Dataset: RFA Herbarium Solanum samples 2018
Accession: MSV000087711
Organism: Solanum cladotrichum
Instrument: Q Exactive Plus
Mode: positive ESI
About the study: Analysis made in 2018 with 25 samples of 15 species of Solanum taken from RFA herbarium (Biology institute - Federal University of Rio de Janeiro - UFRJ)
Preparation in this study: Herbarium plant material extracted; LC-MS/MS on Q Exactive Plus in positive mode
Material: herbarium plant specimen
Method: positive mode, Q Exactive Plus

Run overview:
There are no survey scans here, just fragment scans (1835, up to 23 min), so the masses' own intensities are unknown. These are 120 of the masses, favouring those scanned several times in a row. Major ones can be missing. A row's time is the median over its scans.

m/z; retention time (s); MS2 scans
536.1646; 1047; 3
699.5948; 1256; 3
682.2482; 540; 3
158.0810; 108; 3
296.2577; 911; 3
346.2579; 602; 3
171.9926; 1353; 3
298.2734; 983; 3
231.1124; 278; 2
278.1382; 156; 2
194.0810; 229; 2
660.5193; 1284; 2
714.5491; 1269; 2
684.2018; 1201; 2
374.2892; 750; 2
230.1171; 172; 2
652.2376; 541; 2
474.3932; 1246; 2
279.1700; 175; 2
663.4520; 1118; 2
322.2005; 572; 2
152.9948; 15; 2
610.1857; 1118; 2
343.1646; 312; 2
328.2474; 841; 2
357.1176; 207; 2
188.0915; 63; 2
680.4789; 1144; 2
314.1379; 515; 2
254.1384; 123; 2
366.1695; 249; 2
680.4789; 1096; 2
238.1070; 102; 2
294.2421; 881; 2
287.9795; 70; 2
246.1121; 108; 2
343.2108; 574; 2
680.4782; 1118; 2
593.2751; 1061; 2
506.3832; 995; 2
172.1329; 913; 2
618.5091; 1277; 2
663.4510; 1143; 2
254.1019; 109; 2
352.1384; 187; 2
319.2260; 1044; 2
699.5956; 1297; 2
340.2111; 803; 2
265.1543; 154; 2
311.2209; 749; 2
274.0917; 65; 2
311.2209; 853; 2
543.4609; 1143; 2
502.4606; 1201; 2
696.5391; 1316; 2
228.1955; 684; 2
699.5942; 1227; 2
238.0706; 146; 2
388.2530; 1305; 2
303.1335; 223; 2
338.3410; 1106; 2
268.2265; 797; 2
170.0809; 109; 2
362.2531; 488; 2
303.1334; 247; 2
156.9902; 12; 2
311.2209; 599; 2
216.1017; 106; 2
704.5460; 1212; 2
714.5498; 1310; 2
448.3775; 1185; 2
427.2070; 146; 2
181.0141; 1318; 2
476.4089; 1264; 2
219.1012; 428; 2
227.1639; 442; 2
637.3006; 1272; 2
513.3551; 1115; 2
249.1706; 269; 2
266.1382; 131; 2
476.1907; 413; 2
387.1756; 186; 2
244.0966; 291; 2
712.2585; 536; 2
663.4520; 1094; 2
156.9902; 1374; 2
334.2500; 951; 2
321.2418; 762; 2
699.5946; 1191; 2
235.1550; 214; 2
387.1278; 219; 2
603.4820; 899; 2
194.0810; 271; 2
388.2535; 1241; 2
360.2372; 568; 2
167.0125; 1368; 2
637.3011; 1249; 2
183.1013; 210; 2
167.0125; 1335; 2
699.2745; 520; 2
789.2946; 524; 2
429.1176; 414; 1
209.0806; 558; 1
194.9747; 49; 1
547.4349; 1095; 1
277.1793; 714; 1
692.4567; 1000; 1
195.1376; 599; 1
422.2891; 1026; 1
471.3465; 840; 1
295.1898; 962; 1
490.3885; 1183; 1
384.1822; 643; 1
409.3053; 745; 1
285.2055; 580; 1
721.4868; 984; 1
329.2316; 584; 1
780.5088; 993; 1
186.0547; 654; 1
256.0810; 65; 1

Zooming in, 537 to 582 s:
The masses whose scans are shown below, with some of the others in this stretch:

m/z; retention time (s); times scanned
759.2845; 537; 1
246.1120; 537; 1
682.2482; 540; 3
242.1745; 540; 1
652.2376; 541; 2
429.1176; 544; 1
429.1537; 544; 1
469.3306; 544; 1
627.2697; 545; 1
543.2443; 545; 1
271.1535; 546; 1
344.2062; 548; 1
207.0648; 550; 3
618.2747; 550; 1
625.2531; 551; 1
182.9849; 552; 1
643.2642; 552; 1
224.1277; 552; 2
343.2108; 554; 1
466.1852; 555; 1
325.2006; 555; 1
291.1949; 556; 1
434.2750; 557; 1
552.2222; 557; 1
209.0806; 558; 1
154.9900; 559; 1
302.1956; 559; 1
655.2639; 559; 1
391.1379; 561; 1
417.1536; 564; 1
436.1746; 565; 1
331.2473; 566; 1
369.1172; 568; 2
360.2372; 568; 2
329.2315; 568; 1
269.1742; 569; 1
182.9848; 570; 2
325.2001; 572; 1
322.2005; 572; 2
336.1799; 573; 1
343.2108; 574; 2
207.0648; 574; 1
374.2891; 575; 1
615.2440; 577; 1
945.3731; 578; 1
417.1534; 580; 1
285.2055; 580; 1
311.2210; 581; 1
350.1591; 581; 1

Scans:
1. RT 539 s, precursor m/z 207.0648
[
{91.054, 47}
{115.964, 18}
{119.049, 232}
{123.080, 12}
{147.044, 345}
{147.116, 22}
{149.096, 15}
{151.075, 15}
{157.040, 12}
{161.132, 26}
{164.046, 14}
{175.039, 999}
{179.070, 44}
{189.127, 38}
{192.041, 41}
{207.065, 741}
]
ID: Ion formula C11H11O4+; adduct and structure open. Likely class: Cinnamic acids and derivatives. Possibly formed in the source.
Fragment ions:
m/z 207.065 C11H11O4+ (precursor)
m/z 179.070 C10H11O3+ loss of CO
m/z 175.039 C10H7O3+ loss of CH4O
m/z 147.044 C9H7O2+ loss of C2H4O2
m/z 119.049 C8H7O+ loss of C3H4O3
m/z 91.054 C7H7+

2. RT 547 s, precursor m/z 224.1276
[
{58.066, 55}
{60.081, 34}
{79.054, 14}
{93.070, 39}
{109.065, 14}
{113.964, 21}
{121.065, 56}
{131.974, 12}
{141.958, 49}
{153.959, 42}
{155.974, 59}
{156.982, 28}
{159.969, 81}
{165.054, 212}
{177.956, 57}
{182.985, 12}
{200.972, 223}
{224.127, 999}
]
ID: Best ion formula, uncertain: C12H18NO3+.

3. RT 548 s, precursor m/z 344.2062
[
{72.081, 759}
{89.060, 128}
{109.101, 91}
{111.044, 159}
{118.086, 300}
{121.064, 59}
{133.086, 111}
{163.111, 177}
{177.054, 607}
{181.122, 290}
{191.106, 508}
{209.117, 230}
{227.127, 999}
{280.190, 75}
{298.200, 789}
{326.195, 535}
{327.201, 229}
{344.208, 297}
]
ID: Likely formula C17H29NO6 ([M+H]+, ion C17H30NO6+). Likely class: Carboxylic acids and derivatives.
Ranked candidates for C17H29NO6 [M+H]+:
7% CC(C)C(NC(=O)CCC(=O)CCCCCCCC(=O)O)C(=O)O (in silico)
3% CC(C)C(NC(=O)CCCCCCCC(=O)CCC(=O)O)C(=O)O (in silico)
90% other
Fragment ions:
m/z 344.208 C17H30NO6+ (precursor)
m/z 326.195 C17H28NO5+ loss of H2O
m/z 298.200 C16H28NO4+ loss of CH2O2
m/z 280.190 C16H26NO3+ loss of CH2O2 + H2O
m/z 227.127 C12H19O4+
m/z 209.117 C12H17O3+
m/z 181.122 C11H17O2+
m/z 177.054 C10H9O3+
m/z 163.111 C11H15O+
m/z 133.086 C6H13O3+
m/z 121.064 C8H9O+
m/z 118.086 C5H12NO2+
m/z 111.044 C6H7O2+
m/z 109.101 C8H13+
m/z 89.060 C4H9O2+
m/z 72.081 C4H10N+

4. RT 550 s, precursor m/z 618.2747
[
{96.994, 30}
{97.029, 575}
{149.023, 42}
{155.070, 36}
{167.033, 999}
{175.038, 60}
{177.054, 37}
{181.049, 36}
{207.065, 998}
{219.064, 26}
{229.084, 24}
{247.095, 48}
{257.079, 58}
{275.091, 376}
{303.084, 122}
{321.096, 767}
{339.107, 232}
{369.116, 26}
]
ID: Best ion formula, uncertain: C28H44NO14+.
Fragment ions:
m/z 339.107 C16H19O8+
m/z 321.096 C16H17O7+
m/z 275.091 C15H15O5+
m/z 247.095 C14H15O4+
m/z 207.065 C11H11O4+
m/z 175.038 C10H7O3+
m/z 167.033 C8H7O4+
m/z 149.023 C8H5O3+
m/z 97.029 C5H5O2+

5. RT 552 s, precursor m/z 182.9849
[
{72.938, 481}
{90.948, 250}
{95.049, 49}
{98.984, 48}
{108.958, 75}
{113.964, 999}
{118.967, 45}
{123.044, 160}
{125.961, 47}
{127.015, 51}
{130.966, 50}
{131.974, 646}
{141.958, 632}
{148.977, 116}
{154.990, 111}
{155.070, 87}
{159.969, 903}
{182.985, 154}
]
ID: Likely inorganic or metal-containing ion.

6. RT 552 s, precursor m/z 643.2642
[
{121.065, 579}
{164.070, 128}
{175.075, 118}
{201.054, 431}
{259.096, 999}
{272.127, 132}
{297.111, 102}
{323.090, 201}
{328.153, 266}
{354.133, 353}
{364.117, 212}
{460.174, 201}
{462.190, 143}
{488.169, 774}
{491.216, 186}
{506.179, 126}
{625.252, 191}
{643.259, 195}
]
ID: Likely formula C36H38N2O9 ([M+H]+, ion C36H39N2O9+).
Fragment ions:
m/z 643.259 C36H39N2O9+ (precursor)
m/z 625.252 C36H37N2O8+ loss of H2O
m/z 506.179 C28H28NO8+
m/z 491.216 C28H31N2O6+
m/z 488.169 C28H26NO7+
m/z 462.190 C27H28NO6+
m/z 460.174 C27H26NO6+
m/z 364.117 C21H18NO5+
m/z 354.133 C20H20NO5+
m/z 328.153 C19H22NO4+
m/z 297.111 C18H17O4+
m/z 272.127 C16H18NO3+
m/z 259.096 C15H15O4+
m/z 201.054 C12H9O3+
m/z 175.075 C11H11O2+
m/z 164.070 C9H10NO2+
m/z 121.065 C8H9O+

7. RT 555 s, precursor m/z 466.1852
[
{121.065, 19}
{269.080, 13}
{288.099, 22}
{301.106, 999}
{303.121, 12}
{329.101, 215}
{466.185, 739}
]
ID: Best ion formula, uncertain: C26H28NO7+.
Fragment ions:
m/z 466.185 C26H28NO7+ (precursor)
m/z 329.101 C18H17O6+
m/z 301.106 C17H17O5+

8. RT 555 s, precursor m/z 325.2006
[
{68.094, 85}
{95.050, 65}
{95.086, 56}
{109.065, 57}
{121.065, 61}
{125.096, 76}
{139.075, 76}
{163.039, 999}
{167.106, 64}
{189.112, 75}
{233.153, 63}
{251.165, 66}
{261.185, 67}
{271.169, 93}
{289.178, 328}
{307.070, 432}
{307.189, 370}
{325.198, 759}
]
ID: Mass differences fit H2O to 307.189. Fragments with one fitting formula: 167.106 C10H15O2+, 139.075 C8H11O2+, 125.096 C8H13O+, 121.065 C8H9O+, 109.065 C7H9O+, 95.086 C7H11+.

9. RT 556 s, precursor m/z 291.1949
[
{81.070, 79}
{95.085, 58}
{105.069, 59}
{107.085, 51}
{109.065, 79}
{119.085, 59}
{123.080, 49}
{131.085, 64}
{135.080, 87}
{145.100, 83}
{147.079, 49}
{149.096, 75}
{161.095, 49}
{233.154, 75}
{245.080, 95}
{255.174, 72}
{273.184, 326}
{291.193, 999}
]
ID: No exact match. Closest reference: Dihydroartemisinin, CC1CCC2C(C)C(O)OC3OC4(C)CCC1C32OO4 ([M+H-2H2O]+ 249.1485), shifted by +42.0470 (+C3H6). Ion formula C18H27O3+. Treat the relationship as a lead only.
Fragment ions:
m/z 291.193 C18H27O3+ (precursor)
m/z 273.184 C18H25O2+ loss of H2O
m/z 255.174 C18H23O+ loss of 2 H2O
m/z 233.154 C15H21O2+ loss of C3H6O
m/z 161.095 C11H13O+
m/z 149.096 C10H13O+
m/z 145.100 C11H13+
m/z 135.080 C9H11O+
m/z 131.085 C10H11+
m/z 123.080 C8H11O+
m/z 119.085 C9H11+
m/z 109.065 C7H9O+
m/z 107.085 C8H11+
m/z 105.069 C8H9+
m/z 95.085 C7H11+
m/z 81.070 C6H9+

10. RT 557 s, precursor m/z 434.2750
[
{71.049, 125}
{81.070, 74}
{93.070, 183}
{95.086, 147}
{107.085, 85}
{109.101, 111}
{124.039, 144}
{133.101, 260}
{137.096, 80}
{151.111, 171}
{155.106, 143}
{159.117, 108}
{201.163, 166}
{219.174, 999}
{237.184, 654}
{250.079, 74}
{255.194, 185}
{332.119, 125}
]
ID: Level 3: related to the [M+NH4]+ ion of a known compound, CC(=O)CCC1=C(C)C(OC2OC(CO)C(O)C(O)C2O)C(O)CC1(C)C, with +C2H4 (+28.0313 Da). So [M+NH4]+ of C21H36O8. Treat the relationship as a lead only.
Fragment ions:
m/z 255.194 C15H27O3+
m/z 237.184 C15H25O2+
m/z 219.174 C15H23O+
m/z 201.163 C15H21+
m/z 159.117 C12H15+
m/z 151.111 C10H15O+
m/z 137.096 C9H13O+
m/z 133.101 C10H13+
m/z 109.101 C8H13+
m/z 107.085 C8H11+
m/z 95.086 C7H11+
m/z 93.070 C7H9+
m/z 81.070 C6H9+
m/z 71.049 C4H7O+

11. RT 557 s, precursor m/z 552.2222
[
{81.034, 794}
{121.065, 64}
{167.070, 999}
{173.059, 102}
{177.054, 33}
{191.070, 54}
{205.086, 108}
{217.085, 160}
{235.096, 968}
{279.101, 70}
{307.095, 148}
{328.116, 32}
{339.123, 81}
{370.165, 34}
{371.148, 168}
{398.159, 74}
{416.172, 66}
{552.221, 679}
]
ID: Best ion formula, uncertain: C30H34NO9+.
Fragment ions:
m/z 552.221 C30H34NO9+ (precursor)
m/z 398.159 C22H24NO6+
m/z 371.148 C21H23O6+
m/z 339.123 C20H19O5+
m/z 279.101 C18H15O3+
m/z 235.096 C13H15O4+
m/z 217.085 C13H13O3+
m/z 205.086 C12H13O3+
m/z 191.070 C11H11O3+
m/z 173.059 C11H9O2+
m/z 167.070 C9H11O3+
m/z 121.065 C8H9O+
m/z 81.034 C5H5O+

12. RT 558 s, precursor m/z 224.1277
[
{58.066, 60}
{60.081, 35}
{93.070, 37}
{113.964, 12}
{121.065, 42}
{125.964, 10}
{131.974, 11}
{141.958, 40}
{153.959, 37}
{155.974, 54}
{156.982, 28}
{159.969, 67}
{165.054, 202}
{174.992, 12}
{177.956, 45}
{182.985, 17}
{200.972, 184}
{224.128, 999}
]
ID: Best ion formula, uncertain: C12H18NO3+.

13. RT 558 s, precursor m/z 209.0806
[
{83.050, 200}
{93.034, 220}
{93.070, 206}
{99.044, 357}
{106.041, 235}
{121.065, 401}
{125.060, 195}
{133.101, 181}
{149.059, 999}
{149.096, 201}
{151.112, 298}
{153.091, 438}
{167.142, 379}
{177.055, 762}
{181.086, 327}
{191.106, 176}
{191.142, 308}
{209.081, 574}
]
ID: Ion formula C11H13O4+; adduct and structure open.
Fragment ions:
m/z 209.081 C11H13O4+ (precursor)
m/z 181.086 C10H13O3+ loss of CO
m/z 177.055 C10H9O3+ loss of CH4O
m/z 153.091 C9H13O2+ loss of C2O2
m/z 149.059 C9H9O2+ loss of C2H4O2
m/z 125.060 C7H9O2+ loss of C4H4O2
m/z 121.065 C8H9O+ loss of C3H4O3
m/z 106.041 C7H6O+•
m/z 99.044 C5H7O2+
m/z 93.070 C7H9+
m/z 93.034 C6H5O+
m/z 83.050 C5H7O+

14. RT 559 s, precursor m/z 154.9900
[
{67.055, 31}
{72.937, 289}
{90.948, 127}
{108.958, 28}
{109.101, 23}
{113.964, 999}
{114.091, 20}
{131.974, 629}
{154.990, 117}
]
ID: Likely inorganic or metal-containing ion.

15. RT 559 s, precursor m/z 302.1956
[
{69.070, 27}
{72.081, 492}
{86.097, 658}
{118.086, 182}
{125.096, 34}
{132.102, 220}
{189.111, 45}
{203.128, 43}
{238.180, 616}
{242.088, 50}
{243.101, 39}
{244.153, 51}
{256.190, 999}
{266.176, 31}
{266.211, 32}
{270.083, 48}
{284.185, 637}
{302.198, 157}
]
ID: Likely formula C15H27NO5 ([M+H]+, ion C15H28NO5+).
Ranked candidates for C15H27NO5 [M+H]+:
14% CC(C)C(NC(=O)CCCCCCCCC(=O)O)C(=O)O (in silico)
86% other
Fragment ions:
m/z 302.198 C15H28NO5+ (precursor)
m/z 284.185 C15H26NO4+ loss of H2O
m/z 256.190 C14H26NO3+ loss of CH2O2
m/z 238.180 C14H24NO2+ loss of CH2O2 + H2O
m/z 203.128 C10H19O4+ loss of C5H9NO
m/z 189.111 C9H17O4+
m/z 132.102 C6H14NO2+
m/z 118.086 C5H12NO2+
m/z 86.097 C5H12N+
m/z 72.081 C4H10N+

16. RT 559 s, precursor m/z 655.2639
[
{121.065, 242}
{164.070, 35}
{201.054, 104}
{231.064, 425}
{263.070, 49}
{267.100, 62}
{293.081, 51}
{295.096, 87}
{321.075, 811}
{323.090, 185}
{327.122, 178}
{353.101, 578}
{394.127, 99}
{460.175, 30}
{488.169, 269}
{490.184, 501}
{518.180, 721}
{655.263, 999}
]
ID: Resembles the [M+H]+ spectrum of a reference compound (COc1cc(C2c3c(cc(OC)c(O)c3OC)C=C(C(=O)NCCc3ccc(O)cc3)C2C(=O)NCCc2ccc(O)cc2)cc(OC)c1O, m/z 685.2756); the precursor differs by -CH2O. Ion C37H39N2O9+, neutral C37H38N2O9. The formula is firmer than the structure.
Fragment ions:
m/z 655.263 C37H39N2O9+ (precursor)
m/z 518.180 C29H28NO8+
m/z 490.184 C28H28NO7+
m/z 394.127 C22H20NO6+
m/z 353.101 C20H17O6+
m/z 327.122 C19H19O5+
m/z 323.090 C19H15O5+
m/z 321.075 C19H13O5+
m/z 295.096 C18H15O4+
m/z 293.081 C18H13O4+
m/z 263.070 C17H11O3+
m/z 231.064 C13H11O4+
m/z 201.054 C12H9O3+
m/z 164.070 C9H10NO2+
m/z 121.065 C8H9O+

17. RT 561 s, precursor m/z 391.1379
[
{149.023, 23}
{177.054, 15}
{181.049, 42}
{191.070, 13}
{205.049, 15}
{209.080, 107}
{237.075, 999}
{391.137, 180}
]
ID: Likely formula C20H22O8 ([M+H]+, ion C20H23O8+).
Ranked candidates for C20H22O8 [M+H]+:
17% COc1cc(C2CC(=O)Oc3cc(OC)c(OC)c(OC)c32)cc(OC)c1O
10% COc1cc(O)c(C(=O)CC(=O)c2cc(OC)c(OC)c(OC)c2)c(OC)c1
5% COc1cc(O)c(C(=O)CC(=O)c2cc(OC)c(OC)cc2OC)c(OC)c1
68% other
Fragment ions:
m/z 391.137 C20H23O8+ (precursor)
m/z 237.075 C12H13O5+
m/z 209.080 C11H13O4+
m/z 181.049 C9H9O4+

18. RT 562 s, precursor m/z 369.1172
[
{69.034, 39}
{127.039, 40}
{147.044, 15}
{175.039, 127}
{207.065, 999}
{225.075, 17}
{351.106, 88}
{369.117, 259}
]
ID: [M+H-H2O]+ of C17H22O10; a weak lead is Sinapoylhexoside, COc1cc(C=CC(=O)OC2OC(CO)C(O)C(O)C2O)cc(OC)c1O or something close to it. Likely class: Cinnamic acids and derivatives.
Ranked candidates for C17H22O10 [M+H-H2O]+:
20% Sinapoylhexoside, COc1cc(C=CC(=O)OC2OC(CO)C(O)C(O)C2O)cc(OC)c1O
7% COc1cc(C=CC(=O)OC(C=O)C(O)C(O)C(O)CO)cc(OC)c1O
3% COc1cc(C=CC(=O)OC2C(O)OC(CO)C(O)C2O)cc(OC)c1O (in silico)
70% other
Fragment ions:
m/z 369.117 C17H21O9+ (precursor)
m/z 351.106 C17H19O8+ loss of H2O
m/z 207.065 C11H11O4+
m/z 175.039 C10H7O3+
m/z 127.039 C6H7O3+

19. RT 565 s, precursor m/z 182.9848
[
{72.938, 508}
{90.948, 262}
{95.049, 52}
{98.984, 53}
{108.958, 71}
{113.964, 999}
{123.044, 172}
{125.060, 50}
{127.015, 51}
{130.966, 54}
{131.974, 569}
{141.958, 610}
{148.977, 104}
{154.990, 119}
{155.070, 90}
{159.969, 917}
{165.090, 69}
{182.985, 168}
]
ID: Likely inorganic or metal-containing ion.

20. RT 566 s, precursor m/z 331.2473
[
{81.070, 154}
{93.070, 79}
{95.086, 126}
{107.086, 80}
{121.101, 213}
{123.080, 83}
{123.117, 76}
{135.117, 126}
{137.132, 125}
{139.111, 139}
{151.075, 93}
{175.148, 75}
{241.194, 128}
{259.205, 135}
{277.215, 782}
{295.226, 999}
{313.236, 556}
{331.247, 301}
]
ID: Best ion formula, uncertain: C18H35O5+. The call may need more than this one scan.
Fragment ions:
m/z 331.247 C18H35O5+ (precursor)
m/z 313.236 C18H33O4+ loss of H2O
m/z 295.226 C18H31O3+ loss of 2 H2O
m/z 277.215 C18H29O2+ loss of 3 H2O
m/z 259.205 C18H27O+
m/z 241.194 C18H25+
m/z 175.148 C13H19+
m/z 151.075 C9H11O2+
m/z 139.111 C9H15O+
m/z 137.132 C10H17+
m/z 135.117 C10H15+
m/z 123.117 C9H15+
m/z 123.080 C8H11O+
m/z 121.101 C9H13+
m/z 107.086 C8H11+
m/z 95.086 C7H11+
m/z 93.070 C7H9+
m/z 81.070 C6H9+

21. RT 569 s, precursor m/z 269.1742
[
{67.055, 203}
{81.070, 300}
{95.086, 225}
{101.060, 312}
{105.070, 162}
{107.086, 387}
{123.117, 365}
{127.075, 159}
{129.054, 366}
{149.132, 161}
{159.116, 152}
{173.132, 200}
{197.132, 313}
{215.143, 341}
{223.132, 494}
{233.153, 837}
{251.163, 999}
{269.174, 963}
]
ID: Ion formula C15H25O4+; adduct and structure open.
Fragment ions:
m/z 269.174 C15H25O4+ (precursor)
m/z 251.163 C15H23O3+ loss of H2O
m/z 233.153 C15H21O2+ loss of 2 H2O
m/z 223.132 C13H19O3+ loss of C2H6O
m/z 215.143 C15H19O+ loss of 3 H2O
m/z 197.132 C15H17+
m/z 173.132 C13H17+
m/z 159.116 C12H15+
m/z 149.132 C11H17+
m/z 129.054 C6H9O3+
m/z 127.075 C7H11O2+
m/z 123.117 C9H15+
m/z 107.086 C8H11+
m/z 105.070 C8H9+
m/z 101.060 C5H9O2+
m/z 95.086 C7H11+
m/z 81.070 C6H9+
m/z 67.055 C5H7+

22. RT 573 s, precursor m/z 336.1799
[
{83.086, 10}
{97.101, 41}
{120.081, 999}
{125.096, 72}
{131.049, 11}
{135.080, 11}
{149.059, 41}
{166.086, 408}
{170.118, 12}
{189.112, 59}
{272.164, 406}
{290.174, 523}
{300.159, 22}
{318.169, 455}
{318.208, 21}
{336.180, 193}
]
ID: Level 3: related to the [M+H]+ ion of 3-hydroxynonanoyl phenylalanine, CCCCCCC(O)CC(=O)NC(Cc1ccccc1)C(=O)O, with +O -H2 (+13.9793 Da). Ion C18H26NO5+, neutral C18H25NO5. Treat the relationship as a lead only.
Fragment ions:
m/z 336.180 C18H26NO5+ (precursor)
m/z 318.169 C18H24NO4+ loss of H2O
m/z 290.174 C17H24NO3+ loss of CH2O2
m/z 272.164 C17H22NO2+ loss of CH2O2 + H2O
m/z 166.086 C9H12NO2+
m/z 149.059 C9H9O2+
m/z 135.080 C9H11O+
m/z 131.049 C9H7O+
m/z 125.096 C8H13O+
m/z 120.081 C8H10N+
m/z 97.101 C7H13+

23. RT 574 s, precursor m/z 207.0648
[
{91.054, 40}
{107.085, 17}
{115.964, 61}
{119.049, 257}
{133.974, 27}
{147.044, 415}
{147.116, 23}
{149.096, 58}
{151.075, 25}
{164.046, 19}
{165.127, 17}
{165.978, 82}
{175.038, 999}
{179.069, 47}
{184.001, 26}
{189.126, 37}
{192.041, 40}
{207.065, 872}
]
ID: Ion formula C11H11O4+; adduct and structure open. Likely class: Cinnamic acids and derivatives. Possibly formed in the source.
Fragment ions:
m/z 207.065 C11H11O4+ (precursor)
m/z 179.069 C10H11O3+ loss of CO
m/z 175.038 C10H7O3+ loss of CH4O
m/z 147.044 C9H7O2+ loss of C2H4O2
m/z 119.049 C8H7O+ loss of C3H4O3
m/z 91.054 C7H7+

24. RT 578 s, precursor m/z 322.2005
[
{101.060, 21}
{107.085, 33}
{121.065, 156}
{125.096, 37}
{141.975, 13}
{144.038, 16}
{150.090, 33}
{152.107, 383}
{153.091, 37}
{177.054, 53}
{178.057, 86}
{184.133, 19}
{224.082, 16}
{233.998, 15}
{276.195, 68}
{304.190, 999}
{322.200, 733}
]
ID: Likely formula C18H27NO4 ([M+H]+, ion C18H28NO4+). Likely class: Fatty Acyls.
Ranked candidates for C18H27NO4 [M+H]+:
11% CN(CCc1ccc(O)cc1)C(=O)CCCCCCCC(=O)O (in silico)
6% CN(CCc1ccccc1O)C(=O)CCCCCCCC(=O)O (in silico)
3% COc1ccc(CCNC(=O)CCCCCCCC(=O)O)cc1 (in silico)
80% other
Fragment ions:
m/z 322.200 C18H28NO4+ (precursor)
m/z 304.190 C18H26NO3+ loss of H2O
m/z 276.195 C17H26NO2+ loss of CH2O2
m/z 177.054 C10H9O3+
m/z 152.107 C9H14NO+
m/z 121.065 C8H9O+

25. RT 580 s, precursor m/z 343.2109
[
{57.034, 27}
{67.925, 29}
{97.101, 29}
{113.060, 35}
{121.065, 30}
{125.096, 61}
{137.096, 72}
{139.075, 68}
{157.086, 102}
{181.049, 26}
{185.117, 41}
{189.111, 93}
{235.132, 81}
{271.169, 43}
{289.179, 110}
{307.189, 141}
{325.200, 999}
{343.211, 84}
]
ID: Likely formula C18H30O6 ([M+H]+, ion C18H31O6+).
Fragment ions:
m/z 343.211 C18H31O6+ (precursor)
m/z 325.200 C18H29O5+ loss of H2O
m/z 307.189 C18H27O4+ loss of 2 H2O
m/z 289.179 C18H25O3+ loss of 3 H2O
m/z 271.169 C18H23O2+
m/z 189.111 C9H17O4+
m/z 185.117 C10H17O3+
m/z 157.086 C8H13O3+
m/z 139.075 C8H11O2+
m/z 137.096 C9H13O+
m/z 125.096 C8H13O+

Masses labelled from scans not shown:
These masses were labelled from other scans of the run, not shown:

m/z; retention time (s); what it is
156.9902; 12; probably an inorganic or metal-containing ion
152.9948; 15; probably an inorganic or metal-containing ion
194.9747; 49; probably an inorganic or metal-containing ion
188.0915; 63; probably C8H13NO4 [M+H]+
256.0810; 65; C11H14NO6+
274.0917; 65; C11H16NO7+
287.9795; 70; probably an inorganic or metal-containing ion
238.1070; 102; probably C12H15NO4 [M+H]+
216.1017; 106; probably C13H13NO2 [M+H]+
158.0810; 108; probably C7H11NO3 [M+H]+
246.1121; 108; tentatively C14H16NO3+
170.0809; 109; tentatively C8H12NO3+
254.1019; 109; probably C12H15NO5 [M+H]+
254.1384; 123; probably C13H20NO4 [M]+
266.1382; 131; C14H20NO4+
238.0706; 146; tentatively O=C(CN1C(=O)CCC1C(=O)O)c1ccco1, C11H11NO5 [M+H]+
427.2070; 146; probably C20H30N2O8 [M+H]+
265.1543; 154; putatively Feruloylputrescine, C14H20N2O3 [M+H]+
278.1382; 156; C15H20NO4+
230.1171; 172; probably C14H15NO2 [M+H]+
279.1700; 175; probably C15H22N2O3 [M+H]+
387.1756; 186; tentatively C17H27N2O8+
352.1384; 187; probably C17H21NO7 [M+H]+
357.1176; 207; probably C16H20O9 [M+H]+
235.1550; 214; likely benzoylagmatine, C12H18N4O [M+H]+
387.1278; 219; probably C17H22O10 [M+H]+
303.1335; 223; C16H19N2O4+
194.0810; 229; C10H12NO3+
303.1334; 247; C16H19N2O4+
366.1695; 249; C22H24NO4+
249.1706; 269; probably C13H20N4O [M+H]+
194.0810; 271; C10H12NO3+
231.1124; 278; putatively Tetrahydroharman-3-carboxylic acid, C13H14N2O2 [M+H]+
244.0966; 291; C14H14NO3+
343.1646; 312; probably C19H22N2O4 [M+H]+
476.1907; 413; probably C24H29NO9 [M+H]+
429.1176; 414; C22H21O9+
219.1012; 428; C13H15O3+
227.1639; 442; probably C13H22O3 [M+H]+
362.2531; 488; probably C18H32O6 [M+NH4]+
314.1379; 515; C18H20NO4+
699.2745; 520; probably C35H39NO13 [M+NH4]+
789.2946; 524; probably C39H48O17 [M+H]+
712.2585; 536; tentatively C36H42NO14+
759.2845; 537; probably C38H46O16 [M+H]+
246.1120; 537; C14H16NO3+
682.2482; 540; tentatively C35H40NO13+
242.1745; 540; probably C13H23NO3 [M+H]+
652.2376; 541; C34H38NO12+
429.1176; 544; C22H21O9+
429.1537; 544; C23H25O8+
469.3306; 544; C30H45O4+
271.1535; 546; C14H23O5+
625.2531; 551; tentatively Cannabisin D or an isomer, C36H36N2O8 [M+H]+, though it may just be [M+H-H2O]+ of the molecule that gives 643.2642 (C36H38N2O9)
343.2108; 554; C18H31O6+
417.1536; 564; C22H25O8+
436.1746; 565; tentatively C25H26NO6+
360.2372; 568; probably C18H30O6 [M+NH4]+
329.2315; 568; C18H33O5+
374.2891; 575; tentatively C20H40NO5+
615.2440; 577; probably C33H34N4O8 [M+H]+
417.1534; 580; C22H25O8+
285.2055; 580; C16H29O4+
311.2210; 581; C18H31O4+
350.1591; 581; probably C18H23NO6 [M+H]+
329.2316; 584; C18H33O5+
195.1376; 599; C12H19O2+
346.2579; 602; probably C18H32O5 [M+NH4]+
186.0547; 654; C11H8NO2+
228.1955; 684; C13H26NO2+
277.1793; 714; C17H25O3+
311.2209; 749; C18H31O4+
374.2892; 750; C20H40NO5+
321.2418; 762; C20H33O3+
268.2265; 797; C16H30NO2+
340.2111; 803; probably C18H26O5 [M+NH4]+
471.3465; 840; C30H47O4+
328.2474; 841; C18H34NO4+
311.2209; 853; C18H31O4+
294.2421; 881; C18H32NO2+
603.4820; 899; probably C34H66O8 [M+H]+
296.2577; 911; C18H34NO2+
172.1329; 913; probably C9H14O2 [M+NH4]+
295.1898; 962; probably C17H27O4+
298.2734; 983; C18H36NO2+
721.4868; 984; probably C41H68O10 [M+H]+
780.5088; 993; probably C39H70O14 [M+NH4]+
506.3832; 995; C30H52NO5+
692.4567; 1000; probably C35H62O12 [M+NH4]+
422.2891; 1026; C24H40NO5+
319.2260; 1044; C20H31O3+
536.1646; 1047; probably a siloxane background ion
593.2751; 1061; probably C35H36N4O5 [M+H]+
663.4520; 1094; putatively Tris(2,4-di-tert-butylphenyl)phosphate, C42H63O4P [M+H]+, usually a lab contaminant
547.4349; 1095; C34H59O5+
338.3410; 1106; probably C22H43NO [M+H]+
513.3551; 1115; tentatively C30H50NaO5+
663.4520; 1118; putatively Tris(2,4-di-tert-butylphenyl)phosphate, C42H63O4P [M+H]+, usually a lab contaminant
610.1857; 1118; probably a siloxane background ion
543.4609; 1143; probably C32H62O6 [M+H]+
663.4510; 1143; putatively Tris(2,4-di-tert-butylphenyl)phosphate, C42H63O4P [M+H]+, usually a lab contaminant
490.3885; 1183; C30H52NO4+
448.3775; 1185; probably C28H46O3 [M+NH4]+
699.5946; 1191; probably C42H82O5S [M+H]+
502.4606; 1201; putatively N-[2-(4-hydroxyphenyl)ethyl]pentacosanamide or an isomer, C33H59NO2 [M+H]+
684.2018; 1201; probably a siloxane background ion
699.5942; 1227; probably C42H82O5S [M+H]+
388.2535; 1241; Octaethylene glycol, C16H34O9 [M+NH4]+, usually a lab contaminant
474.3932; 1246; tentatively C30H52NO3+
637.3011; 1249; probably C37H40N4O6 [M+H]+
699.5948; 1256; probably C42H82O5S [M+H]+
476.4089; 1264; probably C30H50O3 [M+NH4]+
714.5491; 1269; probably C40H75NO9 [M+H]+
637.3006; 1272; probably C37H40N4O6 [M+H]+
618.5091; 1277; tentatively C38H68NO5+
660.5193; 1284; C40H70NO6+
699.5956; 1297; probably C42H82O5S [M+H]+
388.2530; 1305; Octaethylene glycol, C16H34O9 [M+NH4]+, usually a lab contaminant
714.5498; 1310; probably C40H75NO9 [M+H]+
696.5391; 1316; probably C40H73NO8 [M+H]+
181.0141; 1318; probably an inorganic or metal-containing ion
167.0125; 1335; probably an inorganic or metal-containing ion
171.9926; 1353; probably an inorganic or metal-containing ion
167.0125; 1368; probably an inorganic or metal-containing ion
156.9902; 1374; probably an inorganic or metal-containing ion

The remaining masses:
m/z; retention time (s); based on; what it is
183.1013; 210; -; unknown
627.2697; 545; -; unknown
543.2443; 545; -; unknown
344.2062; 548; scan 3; probably C17H29NO6 [M+H]+
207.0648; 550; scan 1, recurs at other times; C11H11O4+ (perhaps background, or a peak's tail)
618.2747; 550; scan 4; tentatively C28H44NO14+
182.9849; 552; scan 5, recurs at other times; probably an inorganic or metal-containing ion (perhaps background, or a peak's tail)
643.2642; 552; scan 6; probably C36H38N2O9 [M+H]+
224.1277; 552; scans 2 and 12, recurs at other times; tentatively C12H18NO3+ (perhaps background, or a peak's tail)
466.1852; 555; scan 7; tentatively C26H28NO7+
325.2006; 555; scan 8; unknown
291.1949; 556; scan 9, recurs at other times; C18H27O3+ (perhaps background, or a peak's tail)
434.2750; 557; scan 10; probably C21H36O8 [M+NH4]+
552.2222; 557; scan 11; tentatively C30H34NO9+
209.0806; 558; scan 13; C11H13O4+
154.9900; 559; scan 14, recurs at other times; probably an inorganic or metal-containing ion (perhaps background, or a peak's tail)
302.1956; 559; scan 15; probably C15H27NO5 [M+H]+
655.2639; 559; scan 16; probably C37H38N2O9 [M+H]+
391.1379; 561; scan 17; probably C20H22O8 [M+H]+
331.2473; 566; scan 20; tentatively C18H35O5+
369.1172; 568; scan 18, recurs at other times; tentatively Sinapoylhexoside or an isomer, C17H22O10 [M+H-H2O]+ (perhaps background, or a peak's tail)
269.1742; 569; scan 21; C15H25O4+
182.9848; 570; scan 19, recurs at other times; probably an inorganic or metal-containing ion (perhaps background, or a peak's tail)
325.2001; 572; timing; probably [M+H-H2O]+ of the molecule that gives 343.2108 (C18H30O6)
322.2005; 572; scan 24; probably C18H27NO4 [M+H]+
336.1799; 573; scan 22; probably C18H25NO5 [M+H]+
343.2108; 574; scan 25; probably C18H30O6 [M+H]+
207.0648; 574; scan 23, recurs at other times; C11H11O4+ (perhaps background, or a peak's tail)
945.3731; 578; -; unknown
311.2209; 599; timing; probably [M+H-H2O]+ of the molecule that gives 346.2579 (C18H32O5)
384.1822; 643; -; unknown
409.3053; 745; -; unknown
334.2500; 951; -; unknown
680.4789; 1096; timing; probably [M+NH4]+ of the molecule that gives 663.4520 (putatively Tris(2,4-di-tert-butylphenyl)phosphate), usually a lab contaminant
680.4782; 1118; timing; probably [M+NH4]+ of the molecule that gives 663.4520 (putatively Tris(2,4-di-tert-butylphenyl)phosphate), usually a lab contaminant
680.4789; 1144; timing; probably [M+NH4]+ of the molecule that gives 663.4510 (putatively Tris(2,4-di-tert-butylphenyl)phosphate), usually a lab contaminant
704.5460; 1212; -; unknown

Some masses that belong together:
- At 574 s, 2 masses probably come from one molecule, C18H30O6: 343.2108 [M+H]+ and 325.2001 [M+H-H2O]+.
- At 602 s, 2 masses probably come from one molecule, C18H32O5: 346.2579 [M+NH4]+ and 311.2209 [M+H-H2O]+.
- At 1094 s, 2 masses probably come from one molecule, putatively Tris(2,4-di-tert-butylphenyl)phosphate (C42H63O4P), usually a lab contaminant: 663.4520 [M+H]+ and 680.4789 [M+NH4]+.
- At 1118 s, 2 masses probably come from one molecule, putatively Tris(2,4-di-tert-butylphenyl)phosphate (C42H63O4P), usually a lab contaminant: 663.4520 [M+H]+ and 680.4782 [M+NH4]+.
- At 1143 s, 2 masses probably come from one molecule, putatively Tris(2,4-di-tert-butylphenyl)phosphate (C42H63O4P), usually a lab contaminant: 663.4510 [M+H]+ and 680.4789 [M+NH4]+.